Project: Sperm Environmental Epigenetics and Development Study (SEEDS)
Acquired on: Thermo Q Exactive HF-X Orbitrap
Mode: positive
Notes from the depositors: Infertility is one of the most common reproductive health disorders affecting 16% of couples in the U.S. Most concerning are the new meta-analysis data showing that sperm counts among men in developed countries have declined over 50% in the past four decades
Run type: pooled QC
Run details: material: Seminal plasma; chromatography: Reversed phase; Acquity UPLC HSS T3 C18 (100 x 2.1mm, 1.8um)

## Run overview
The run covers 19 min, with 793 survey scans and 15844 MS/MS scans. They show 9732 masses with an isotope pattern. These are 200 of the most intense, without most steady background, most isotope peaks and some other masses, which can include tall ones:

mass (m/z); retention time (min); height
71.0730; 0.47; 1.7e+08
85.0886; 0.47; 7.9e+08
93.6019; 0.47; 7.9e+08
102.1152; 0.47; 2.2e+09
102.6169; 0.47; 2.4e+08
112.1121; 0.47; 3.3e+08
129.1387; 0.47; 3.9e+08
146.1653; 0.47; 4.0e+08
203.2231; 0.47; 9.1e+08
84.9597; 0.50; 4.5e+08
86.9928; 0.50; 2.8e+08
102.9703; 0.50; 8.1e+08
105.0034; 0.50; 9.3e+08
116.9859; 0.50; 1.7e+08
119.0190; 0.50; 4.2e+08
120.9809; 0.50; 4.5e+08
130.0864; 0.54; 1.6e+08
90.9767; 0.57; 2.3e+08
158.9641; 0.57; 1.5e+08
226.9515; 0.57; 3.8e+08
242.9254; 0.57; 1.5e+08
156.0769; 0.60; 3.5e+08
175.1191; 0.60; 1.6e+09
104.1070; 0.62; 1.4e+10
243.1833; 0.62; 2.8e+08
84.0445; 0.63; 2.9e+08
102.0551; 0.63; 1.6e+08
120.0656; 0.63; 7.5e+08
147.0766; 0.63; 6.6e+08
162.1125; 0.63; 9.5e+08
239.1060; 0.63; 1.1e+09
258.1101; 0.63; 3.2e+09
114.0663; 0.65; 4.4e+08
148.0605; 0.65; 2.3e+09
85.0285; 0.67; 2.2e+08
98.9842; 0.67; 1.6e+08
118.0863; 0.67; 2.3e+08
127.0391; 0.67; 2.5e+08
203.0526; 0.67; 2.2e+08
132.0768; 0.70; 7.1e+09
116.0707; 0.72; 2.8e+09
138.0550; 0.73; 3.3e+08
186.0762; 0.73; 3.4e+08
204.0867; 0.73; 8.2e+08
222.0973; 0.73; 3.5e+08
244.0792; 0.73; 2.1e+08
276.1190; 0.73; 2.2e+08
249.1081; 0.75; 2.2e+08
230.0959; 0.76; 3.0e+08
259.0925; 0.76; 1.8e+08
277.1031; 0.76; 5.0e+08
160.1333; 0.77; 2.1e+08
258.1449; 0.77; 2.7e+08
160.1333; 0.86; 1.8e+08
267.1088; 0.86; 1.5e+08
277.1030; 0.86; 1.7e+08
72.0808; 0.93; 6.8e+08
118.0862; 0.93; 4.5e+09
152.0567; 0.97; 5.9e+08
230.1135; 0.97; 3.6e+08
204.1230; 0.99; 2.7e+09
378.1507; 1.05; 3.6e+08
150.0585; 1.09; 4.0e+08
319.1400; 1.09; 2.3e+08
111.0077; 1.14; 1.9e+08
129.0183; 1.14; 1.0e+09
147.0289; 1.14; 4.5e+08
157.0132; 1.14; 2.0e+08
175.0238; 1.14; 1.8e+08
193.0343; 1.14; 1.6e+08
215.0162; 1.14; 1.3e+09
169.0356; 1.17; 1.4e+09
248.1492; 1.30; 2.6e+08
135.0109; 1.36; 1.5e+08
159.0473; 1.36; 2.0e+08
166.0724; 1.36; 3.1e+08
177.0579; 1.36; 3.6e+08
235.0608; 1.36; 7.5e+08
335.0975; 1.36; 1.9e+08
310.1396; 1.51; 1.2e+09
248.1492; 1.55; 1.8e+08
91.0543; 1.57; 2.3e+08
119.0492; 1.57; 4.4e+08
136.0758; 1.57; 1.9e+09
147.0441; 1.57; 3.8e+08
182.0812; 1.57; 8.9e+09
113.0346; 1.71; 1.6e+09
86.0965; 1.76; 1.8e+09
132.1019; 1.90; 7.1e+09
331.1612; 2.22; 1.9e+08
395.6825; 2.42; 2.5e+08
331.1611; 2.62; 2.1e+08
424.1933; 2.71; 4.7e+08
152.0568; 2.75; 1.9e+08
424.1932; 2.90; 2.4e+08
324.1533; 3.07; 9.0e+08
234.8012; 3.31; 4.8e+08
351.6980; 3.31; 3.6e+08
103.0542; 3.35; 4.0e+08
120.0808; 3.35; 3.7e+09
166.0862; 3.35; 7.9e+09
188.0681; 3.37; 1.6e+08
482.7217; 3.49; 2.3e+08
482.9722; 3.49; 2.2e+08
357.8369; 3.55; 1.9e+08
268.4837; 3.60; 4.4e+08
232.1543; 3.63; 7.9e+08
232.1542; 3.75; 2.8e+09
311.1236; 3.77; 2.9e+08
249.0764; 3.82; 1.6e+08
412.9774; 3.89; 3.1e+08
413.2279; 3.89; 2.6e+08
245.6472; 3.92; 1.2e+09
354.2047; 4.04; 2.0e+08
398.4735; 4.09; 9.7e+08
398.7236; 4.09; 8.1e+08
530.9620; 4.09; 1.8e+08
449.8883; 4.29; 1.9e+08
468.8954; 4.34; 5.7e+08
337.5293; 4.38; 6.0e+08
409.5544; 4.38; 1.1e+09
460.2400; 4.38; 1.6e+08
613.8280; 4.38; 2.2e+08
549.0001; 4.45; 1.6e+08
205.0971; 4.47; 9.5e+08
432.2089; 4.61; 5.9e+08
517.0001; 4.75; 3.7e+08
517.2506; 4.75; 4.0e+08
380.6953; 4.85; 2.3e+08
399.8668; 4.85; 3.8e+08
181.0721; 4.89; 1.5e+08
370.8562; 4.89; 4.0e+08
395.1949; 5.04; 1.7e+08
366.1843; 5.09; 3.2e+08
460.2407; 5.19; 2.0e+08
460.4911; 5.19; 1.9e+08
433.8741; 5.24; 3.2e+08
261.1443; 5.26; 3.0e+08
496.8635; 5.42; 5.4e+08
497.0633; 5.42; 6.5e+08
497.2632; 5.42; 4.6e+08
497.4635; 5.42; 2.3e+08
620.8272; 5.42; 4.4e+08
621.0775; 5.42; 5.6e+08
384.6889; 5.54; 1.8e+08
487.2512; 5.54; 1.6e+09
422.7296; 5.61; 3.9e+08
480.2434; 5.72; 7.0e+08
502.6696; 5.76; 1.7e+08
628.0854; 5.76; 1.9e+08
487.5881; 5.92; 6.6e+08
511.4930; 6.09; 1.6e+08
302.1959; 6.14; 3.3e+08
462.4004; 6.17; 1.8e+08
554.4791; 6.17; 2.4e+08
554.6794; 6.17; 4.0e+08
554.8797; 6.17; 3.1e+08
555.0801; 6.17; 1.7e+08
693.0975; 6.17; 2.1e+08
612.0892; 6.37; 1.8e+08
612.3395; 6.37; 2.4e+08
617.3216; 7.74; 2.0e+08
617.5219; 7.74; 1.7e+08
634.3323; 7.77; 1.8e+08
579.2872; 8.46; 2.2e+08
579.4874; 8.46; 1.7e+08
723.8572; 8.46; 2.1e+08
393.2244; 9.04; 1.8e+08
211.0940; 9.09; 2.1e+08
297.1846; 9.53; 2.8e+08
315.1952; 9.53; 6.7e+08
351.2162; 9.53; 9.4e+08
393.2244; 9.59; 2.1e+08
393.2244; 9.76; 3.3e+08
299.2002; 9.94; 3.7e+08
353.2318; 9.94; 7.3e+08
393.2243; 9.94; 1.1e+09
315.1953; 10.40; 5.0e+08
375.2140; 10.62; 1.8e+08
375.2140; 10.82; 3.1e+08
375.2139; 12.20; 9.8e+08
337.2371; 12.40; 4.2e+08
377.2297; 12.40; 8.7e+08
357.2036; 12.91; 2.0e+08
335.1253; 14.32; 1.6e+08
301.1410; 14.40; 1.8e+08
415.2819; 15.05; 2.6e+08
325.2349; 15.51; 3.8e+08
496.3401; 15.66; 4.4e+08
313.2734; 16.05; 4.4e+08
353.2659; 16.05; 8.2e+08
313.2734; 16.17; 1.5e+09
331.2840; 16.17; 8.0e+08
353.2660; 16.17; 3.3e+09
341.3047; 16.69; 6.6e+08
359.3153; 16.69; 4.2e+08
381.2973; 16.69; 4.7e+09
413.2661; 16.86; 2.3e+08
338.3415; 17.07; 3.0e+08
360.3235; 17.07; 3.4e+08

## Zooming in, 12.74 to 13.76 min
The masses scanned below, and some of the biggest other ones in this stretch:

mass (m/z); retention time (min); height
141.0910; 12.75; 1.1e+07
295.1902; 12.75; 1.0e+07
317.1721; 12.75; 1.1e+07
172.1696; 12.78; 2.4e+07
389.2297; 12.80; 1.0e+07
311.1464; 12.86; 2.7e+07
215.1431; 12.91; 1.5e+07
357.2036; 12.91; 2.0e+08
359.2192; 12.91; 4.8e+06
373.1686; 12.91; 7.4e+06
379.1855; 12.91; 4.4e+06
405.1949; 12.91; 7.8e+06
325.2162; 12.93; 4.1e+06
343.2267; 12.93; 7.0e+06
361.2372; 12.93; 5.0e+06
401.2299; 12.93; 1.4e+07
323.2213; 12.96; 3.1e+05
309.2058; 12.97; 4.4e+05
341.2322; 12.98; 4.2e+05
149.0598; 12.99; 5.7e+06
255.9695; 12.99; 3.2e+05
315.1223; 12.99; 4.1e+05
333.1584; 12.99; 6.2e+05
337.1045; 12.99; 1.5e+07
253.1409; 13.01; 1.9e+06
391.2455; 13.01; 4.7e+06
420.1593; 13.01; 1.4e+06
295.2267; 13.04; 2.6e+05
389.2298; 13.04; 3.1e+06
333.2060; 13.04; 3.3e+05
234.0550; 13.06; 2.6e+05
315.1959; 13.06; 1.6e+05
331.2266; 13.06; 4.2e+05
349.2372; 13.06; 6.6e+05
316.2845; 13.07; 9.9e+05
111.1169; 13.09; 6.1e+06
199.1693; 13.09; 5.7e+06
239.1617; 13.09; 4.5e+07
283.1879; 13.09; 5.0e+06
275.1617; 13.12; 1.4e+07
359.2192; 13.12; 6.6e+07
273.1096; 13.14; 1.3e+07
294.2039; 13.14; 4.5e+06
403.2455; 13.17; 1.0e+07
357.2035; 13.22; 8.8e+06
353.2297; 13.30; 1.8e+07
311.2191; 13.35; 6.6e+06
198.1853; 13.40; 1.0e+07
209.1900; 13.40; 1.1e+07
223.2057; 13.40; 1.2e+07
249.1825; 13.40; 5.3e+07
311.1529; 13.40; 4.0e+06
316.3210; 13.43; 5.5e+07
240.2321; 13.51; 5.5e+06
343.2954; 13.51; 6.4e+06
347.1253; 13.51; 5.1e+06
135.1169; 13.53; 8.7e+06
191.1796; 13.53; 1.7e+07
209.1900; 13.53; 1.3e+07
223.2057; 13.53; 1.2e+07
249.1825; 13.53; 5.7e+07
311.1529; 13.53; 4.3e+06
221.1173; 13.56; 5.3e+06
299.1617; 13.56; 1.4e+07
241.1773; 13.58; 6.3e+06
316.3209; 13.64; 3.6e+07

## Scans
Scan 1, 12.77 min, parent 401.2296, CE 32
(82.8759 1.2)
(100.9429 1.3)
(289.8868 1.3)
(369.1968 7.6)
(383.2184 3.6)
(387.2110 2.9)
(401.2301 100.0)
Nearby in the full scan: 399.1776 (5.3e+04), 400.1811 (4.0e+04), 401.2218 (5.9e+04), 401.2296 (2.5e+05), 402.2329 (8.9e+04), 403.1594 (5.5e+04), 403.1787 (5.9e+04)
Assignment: Ion formula probably C22H34NaO5+. A better scan would help confirm this.

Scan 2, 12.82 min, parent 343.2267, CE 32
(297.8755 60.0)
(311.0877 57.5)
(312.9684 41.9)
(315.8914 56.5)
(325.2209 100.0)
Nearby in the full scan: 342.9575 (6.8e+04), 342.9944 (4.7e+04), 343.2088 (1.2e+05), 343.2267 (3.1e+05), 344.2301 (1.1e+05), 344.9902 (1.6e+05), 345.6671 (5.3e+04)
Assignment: Ion formula C22H31O3+; adduct and structure open. A better scan would help confirm this.

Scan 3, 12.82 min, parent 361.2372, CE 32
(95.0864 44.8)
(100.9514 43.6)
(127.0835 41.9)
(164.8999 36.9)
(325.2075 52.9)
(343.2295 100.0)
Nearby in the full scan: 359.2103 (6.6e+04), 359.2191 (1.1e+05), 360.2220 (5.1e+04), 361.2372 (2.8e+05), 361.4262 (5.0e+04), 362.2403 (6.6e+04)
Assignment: Ion formula probably C22H33O4+.

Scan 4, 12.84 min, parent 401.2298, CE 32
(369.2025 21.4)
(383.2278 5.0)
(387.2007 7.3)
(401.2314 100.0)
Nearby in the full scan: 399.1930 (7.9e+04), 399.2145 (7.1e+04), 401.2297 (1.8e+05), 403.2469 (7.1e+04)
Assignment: Ion formula probably C22H34NaO5+.

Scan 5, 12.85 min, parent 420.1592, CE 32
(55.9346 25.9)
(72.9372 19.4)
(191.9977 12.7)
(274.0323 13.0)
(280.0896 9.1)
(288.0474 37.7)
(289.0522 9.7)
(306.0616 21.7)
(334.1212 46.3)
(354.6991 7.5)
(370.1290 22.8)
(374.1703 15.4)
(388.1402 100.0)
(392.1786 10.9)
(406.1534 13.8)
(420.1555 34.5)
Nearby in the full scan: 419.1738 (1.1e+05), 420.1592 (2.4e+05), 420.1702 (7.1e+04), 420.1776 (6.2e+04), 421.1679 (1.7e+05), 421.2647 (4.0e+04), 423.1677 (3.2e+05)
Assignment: Probably not a sample metabolite as such: iron adduct ion, FeC18H35NO4Cl+. (p = 0.83)

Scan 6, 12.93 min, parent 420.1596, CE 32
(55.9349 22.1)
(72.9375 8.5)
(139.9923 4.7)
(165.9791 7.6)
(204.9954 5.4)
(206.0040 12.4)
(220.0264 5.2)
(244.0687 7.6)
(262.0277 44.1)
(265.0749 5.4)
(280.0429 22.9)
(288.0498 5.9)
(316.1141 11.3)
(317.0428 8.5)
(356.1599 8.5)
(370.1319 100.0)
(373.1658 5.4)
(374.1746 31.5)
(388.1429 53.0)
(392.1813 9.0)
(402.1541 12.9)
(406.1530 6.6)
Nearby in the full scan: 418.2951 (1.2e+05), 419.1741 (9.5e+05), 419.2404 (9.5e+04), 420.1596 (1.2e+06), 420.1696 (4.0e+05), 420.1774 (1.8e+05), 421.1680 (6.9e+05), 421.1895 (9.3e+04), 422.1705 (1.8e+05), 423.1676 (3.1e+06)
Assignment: Probably not a sample metabolite as such: iron adduct ion, FeC18H35NO4Cl+. (p = 0.61)

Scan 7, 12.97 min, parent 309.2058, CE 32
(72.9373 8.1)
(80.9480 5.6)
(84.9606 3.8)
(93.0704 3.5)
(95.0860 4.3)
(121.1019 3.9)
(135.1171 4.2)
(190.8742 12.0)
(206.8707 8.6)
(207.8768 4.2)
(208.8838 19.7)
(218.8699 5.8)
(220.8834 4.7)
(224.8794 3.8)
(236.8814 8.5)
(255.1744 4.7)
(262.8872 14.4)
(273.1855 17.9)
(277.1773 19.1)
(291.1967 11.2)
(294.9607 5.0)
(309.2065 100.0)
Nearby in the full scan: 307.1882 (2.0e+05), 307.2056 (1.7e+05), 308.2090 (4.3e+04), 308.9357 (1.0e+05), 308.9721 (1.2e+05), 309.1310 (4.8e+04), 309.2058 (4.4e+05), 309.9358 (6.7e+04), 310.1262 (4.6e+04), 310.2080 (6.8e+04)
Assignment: Ion formula probably C18H29O4+.

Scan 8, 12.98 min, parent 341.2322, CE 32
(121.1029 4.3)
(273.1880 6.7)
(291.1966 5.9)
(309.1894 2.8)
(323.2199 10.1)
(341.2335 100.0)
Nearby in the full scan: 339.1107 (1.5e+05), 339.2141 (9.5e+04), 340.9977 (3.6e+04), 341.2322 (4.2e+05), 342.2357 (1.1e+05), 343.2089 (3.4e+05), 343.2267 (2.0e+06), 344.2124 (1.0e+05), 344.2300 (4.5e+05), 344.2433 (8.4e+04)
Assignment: Ion formula probably C19H33O5+.

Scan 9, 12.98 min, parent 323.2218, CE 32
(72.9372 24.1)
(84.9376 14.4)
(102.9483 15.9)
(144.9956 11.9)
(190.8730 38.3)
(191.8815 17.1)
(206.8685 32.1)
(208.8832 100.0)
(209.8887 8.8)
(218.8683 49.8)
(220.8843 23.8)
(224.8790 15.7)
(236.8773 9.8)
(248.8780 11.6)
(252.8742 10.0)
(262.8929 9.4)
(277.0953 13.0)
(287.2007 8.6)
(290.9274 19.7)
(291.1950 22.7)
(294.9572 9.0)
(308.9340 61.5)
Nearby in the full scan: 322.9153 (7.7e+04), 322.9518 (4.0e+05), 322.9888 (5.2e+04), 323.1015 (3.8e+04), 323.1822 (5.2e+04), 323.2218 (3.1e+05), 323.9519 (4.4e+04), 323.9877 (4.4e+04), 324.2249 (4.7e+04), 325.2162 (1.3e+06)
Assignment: Ion formula probably C19H31O4+. Another ion of the same compound would help confirm this. Some main peaks are unassigned, so the spectrum may be mixed. The spectrum may be mixed.

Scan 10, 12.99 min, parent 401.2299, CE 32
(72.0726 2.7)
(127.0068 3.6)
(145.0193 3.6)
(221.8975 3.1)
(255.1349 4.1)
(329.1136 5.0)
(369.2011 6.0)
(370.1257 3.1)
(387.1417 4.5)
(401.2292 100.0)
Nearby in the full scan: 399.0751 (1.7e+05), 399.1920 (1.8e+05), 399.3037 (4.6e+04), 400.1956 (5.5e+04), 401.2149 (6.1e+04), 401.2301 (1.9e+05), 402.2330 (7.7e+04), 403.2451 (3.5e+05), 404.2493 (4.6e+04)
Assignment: Ion formula probably C22H34NaO5+. A better scan would help confirm this.

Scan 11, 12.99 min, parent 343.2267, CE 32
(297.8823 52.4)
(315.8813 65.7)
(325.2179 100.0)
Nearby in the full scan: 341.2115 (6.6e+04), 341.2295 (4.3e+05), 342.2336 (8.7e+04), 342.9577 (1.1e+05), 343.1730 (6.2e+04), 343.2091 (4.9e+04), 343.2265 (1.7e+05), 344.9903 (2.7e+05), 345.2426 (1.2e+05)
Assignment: Ion formula C22H31O3+; adduct and structure open. A better scan would help confirm this. The spectrum may be mixed.

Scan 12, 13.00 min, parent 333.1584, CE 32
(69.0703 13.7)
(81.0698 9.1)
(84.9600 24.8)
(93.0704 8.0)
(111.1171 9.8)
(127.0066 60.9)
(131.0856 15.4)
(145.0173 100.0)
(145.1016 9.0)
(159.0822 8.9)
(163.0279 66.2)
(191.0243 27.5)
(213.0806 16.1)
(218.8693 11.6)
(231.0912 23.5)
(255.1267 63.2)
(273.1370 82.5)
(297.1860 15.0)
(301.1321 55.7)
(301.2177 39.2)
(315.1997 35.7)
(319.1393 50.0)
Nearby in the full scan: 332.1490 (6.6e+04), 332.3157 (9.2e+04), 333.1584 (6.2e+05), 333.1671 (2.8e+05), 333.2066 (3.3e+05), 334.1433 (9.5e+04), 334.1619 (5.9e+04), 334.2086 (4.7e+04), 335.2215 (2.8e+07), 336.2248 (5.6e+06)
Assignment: Likely metal adduct ion. (p = 0.63)

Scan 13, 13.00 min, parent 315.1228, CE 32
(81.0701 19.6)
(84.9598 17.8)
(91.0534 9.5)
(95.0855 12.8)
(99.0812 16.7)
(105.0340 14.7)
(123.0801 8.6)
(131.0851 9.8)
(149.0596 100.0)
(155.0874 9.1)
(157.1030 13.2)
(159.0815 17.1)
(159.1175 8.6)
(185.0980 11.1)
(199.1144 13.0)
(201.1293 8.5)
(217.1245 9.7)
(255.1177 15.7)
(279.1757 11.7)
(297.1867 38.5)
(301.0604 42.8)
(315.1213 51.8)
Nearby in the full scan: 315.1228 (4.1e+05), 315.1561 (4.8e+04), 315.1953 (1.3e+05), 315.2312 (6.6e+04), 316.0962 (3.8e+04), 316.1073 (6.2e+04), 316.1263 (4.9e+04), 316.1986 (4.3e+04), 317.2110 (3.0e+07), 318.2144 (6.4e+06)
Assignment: Ion formula probably C18H19O5+. (p = 0.61).
Assigned peaks: 81.0701 C6H9+; 91.0534 C7H7+; 95.0855 C7H11+; 99.0812 C6H11O+; 105.0340 C7H5O+; 123.0801 C8H11O+; 131.0851 C10H11+; 149.0596 C9H9O2+; 159.0815 C11H11O+; 159.1175 C12H15+; 315.1213 precursor
Chance of each structure for C18H18O5 [M+H]+: Diethylene glycol dibenzoate, O=C(OCCOCCOC(=O)c1ccccc1)c1ccccc1 0.16; not listed 0.84

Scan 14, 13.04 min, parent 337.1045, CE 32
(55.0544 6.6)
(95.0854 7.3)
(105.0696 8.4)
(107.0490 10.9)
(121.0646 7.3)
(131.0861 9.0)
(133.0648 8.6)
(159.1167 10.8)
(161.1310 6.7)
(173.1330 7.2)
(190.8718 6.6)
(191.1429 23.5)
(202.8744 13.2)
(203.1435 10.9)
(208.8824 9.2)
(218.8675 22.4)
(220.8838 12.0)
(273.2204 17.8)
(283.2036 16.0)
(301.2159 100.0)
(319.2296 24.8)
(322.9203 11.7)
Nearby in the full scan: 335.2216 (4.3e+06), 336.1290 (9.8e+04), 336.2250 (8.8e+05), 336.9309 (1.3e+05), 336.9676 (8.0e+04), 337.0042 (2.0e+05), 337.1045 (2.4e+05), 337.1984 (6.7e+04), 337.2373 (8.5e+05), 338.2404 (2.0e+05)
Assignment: Ion formula C18H18NaO5+; adduct and structure open. Another ion of the same compound would help confirm this. Some main peaks are unassigned, so the spectrum may be mixed. The spectrum may be mixed.

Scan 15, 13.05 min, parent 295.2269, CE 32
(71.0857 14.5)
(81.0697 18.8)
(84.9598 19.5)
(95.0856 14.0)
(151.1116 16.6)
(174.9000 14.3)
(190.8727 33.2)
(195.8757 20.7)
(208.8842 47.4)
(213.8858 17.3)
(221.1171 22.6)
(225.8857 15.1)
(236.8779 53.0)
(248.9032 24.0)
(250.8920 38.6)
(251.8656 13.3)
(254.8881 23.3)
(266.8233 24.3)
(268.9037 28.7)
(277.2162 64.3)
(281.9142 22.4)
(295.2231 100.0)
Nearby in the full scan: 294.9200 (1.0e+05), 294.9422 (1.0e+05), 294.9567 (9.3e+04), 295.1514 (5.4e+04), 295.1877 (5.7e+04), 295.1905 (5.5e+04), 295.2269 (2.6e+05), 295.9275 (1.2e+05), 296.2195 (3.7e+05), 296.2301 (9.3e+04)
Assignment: Neutral losses: H2O to 277.2162. Low-mass fragments fit 151.1116 C10H15O+, 95.0856 C7H11+, 81.0697 C6H9+, 71.0857 C5H11+. The spectrum may be mixed.

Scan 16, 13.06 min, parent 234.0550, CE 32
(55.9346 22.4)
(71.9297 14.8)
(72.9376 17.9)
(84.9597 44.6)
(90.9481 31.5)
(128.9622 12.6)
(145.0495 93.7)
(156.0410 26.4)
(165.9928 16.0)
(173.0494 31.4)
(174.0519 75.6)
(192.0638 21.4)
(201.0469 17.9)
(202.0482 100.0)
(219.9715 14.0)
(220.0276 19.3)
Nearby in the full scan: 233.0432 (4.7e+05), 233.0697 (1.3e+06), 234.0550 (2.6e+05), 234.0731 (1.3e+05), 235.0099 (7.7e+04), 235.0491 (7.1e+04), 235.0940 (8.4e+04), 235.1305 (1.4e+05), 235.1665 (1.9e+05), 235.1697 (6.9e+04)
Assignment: Neutral losses: C5H8 to 165.9928. Low-mass fragments fit 145.0495 C6H9O4+.

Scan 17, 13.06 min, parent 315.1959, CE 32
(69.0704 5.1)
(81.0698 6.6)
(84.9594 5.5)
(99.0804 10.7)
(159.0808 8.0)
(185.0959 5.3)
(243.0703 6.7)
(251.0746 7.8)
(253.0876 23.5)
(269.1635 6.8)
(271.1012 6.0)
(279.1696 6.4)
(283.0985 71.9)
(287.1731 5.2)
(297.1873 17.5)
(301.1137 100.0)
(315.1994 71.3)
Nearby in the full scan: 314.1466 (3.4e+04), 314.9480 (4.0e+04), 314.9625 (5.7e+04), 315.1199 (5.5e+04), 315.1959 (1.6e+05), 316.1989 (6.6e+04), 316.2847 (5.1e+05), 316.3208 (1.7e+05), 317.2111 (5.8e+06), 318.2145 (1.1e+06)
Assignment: Low-mass fragments fit 99.0804 C6H11O+, 81.0698 C6H9+, 69.0704 C5H9+.

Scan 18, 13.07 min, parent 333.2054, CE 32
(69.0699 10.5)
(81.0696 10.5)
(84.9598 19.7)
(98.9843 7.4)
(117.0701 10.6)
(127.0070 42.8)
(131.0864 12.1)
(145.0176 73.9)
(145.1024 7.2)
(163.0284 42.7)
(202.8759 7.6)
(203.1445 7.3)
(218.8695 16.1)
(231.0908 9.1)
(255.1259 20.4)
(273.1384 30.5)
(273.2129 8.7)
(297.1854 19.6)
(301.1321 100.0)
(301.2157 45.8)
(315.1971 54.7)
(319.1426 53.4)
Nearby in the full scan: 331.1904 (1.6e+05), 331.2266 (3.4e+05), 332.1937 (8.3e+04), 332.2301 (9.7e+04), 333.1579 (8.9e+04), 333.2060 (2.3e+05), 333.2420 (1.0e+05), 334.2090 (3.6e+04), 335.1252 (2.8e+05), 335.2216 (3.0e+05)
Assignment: Ion formula C20H29O4+; adduct and structure open. A better scan would help confirm this. Some main peaks are unassigned, so the spectrum may be mixed.

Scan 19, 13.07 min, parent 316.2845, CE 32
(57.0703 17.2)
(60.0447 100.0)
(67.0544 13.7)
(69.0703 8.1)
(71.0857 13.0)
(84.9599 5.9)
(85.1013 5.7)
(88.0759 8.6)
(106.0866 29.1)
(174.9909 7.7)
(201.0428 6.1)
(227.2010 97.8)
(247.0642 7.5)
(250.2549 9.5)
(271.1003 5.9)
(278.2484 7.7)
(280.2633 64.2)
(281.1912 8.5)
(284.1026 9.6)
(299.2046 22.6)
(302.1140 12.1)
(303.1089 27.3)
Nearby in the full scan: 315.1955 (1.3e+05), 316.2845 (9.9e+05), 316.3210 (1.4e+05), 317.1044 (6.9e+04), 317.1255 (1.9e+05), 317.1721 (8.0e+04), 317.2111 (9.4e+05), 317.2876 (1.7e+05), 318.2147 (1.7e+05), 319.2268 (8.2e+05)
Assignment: Likely formula C18H37NO3 ([M+H]+, ion C18H38NO3+). (p = 0.82).
Assigned peaks: 57.0703 C4H9+; 60.0447 C2H6NO+; 67.0544 C5H7+; 69.0703 C5H9+; 71.0857 C5H11+; 85.1013 C6H13+; 88.0759 C4H10NO+; 106.0866 C4H12NO2+; 227.2010 C14H27O2+ loss of C4H11NO; 280.2633 C18H34NO+ loss of 2 H2O

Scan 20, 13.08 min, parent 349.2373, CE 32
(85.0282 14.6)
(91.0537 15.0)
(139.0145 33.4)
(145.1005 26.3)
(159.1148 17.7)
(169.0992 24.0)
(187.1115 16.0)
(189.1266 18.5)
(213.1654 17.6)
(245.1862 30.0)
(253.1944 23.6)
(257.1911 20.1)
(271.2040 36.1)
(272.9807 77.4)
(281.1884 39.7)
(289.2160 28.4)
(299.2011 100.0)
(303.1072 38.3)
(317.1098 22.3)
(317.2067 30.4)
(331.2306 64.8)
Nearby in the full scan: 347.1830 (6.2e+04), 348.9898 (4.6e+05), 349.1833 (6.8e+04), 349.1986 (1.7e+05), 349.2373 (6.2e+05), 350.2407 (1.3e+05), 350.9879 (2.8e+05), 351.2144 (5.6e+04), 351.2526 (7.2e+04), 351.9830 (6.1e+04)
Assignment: Ion formula C21H33O4+; adduct and structure open. The spectrum may be mixed.

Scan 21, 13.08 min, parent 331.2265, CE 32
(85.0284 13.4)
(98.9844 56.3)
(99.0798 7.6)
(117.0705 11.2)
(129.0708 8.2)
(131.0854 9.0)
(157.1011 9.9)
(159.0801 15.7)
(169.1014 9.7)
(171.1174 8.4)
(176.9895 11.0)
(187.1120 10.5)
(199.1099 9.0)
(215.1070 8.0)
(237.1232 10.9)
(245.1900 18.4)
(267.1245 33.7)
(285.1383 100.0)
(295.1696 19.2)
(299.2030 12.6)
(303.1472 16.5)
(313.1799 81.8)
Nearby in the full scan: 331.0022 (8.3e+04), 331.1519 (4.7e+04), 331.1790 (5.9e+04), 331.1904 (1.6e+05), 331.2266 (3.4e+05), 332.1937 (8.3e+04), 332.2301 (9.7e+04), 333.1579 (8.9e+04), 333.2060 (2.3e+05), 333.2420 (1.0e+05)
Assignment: Ion formula C21H31O3+; adduct and structure open. A better scan would help confirm this. Some main peaks are unassigned, so the spectrum may be mixed. The spectrum may be mixed.

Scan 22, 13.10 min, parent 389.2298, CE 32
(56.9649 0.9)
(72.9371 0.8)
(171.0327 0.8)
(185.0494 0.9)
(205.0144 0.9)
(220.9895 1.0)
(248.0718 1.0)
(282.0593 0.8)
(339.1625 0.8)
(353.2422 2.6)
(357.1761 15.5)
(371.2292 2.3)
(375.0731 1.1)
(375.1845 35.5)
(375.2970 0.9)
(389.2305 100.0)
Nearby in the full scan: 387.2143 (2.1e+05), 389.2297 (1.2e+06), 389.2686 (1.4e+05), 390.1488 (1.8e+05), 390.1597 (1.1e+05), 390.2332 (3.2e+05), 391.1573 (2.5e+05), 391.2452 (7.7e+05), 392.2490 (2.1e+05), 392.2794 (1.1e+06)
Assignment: Ion formula C21H34NaO5+; adduct and structure open. A better scan would help confirm this.

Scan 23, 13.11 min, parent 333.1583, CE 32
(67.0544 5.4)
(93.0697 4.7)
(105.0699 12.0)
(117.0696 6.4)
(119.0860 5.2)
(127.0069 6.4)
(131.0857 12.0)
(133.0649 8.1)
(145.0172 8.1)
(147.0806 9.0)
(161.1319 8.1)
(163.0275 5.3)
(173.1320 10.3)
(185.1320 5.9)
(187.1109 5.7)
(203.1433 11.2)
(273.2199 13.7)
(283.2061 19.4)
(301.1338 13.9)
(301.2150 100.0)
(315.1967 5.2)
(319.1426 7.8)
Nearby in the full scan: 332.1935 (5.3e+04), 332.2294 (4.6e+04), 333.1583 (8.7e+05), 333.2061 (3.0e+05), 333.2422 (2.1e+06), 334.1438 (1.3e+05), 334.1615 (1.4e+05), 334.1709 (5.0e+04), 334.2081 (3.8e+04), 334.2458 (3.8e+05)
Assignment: Low-mass fragments fit 173.1320 C13H17+, 131.0857 C10H11+, 119.0860 C9H11+, 117.0696 C9H9+, 105.0699 C8H9+, 67.0544 C5H7+. The spectrum may be mixed.

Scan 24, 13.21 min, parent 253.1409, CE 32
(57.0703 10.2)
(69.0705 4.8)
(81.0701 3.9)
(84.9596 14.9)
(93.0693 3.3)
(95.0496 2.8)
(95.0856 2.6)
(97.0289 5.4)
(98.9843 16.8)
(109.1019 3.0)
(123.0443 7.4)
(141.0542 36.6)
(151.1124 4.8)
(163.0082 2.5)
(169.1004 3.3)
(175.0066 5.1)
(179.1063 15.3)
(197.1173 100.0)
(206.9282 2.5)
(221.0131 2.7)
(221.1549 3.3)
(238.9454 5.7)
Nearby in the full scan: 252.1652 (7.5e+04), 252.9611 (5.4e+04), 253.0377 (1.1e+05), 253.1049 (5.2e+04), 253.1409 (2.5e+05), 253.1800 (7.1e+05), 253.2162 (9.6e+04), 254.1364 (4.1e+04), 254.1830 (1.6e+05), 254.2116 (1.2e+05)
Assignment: Ion formula probably C12H22NaO4+. Another ion of the same compound would help confirm this. (p = 0.60) The spectrum may be mixed.
Assigned peaks: 57.0703 C4H9+; 69.0705 C5H9+; 97.0289 C5H5O2+; 123.0443 C7H7O2+; 141.0542 C7H9O3+; 151.1124 C10H15O+; 179.1063 C11H15O2+; 197.1173 C11H17O3+

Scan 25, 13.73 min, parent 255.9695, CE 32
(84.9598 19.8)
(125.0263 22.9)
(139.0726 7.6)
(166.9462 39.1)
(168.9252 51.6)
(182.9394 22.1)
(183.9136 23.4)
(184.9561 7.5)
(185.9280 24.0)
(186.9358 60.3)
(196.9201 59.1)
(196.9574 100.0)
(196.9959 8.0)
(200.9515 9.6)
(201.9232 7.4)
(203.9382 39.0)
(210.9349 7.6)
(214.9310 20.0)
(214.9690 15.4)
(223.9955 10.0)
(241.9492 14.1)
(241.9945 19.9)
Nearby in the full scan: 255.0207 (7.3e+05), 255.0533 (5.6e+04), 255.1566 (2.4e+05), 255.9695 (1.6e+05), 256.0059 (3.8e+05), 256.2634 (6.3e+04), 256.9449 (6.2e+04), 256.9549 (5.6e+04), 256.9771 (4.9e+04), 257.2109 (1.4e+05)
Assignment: Likely inorganic or metal-containing ion. (p = 0.80) The spectrum may be mixed.

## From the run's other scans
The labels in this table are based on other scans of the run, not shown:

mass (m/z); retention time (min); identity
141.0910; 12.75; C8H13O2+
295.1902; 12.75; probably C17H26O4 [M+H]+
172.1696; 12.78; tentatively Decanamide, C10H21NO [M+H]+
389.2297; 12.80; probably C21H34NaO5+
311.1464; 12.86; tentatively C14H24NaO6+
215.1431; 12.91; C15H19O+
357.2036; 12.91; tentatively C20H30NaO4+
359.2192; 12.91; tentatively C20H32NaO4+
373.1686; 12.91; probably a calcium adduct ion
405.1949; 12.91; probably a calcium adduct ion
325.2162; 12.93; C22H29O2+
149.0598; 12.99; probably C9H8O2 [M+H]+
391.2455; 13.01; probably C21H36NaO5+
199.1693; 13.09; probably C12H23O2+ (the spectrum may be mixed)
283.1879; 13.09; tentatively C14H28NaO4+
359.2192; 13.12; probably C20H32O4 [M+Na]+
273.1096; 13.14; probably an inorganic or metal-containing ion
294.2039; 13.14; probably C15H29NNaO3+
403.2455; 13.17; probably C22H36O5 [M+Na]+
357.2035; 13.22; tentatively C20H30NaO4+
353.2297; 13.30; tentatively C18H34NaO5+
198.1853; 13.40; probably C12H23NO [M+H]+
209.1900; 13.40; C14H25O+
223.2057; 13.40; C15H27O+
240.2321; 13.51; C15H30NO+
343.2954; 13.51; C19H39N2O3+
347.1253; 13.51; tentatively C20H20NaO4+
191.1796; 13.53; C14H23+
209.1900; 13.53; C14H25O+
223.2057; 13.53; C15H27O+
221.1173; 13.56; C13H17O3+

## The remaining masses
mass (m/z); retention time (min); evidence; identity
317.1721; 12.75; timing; probably [M+Na]+ of the molecule that gives 295.1902 (C17H26O4)
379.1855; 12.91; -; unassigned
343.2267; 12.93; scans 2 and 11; probably C22H31O3+
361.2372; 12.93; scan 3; tentatively C22H33O4+
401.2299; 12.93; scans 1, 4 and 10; tentatively C22H34NaO5+
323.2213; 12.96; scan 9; tentatively C19H31O4+ (the spectrum may be mixed)
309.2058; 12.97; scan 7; tentatively C18H29O4+
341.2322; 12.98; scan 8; tentatively C19H33O5+
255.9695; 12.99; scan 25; probably an inorganic or metal-containing ion
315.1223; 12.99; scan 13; tentatively C18H19O5+
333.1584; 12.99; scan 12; probably a metal adduct ion
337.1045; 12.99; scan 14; probably C18H18NaO5+ (the spectrum may be mixed)
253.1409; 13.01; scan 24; tentatively C12H22NaO4+ (the spectrum may be mixed)
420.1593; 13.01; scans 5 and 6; probably an iron adduct ion
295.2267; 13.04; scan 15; unassigned
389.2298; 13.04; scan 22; probably C21H34NaO5+
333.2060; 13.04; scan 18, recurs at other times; probably C20H29O4+ (the spectrum may be mixed) (perhaps background, or a peak's tail)
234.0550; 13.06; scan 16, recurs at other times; unassigned (perhaps background, or a peak's tail)
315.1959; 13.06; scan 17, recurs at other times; unassigned (perhaps background, or a peak's tail)
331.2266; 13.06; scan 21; probably C21H31O3+ (the spectrum may be mixed)
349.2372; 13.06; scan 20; probably C21H33O4+ (the spectrum may be mixed)
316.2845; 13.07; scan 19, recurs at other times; probably C18H37NO3 [M+H]+ (perhaps background, or a peak's tail)
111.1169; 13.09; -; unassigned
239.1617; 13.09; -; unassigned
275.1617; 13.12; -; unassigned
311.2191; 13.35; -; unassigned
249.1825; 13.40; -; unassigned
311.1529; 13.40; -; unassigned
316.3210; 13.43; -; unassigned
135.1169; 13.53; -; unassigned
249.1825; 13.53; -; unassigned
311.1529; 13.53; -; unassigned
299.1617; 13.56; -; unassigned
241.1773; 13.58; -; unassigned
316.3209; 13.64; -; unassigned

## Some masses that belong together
- At 12.75 min, 2 masses probably come from one molecule, C17H26O4: 295.1902 [M+H]+ and 317.1721 [M+Na]+.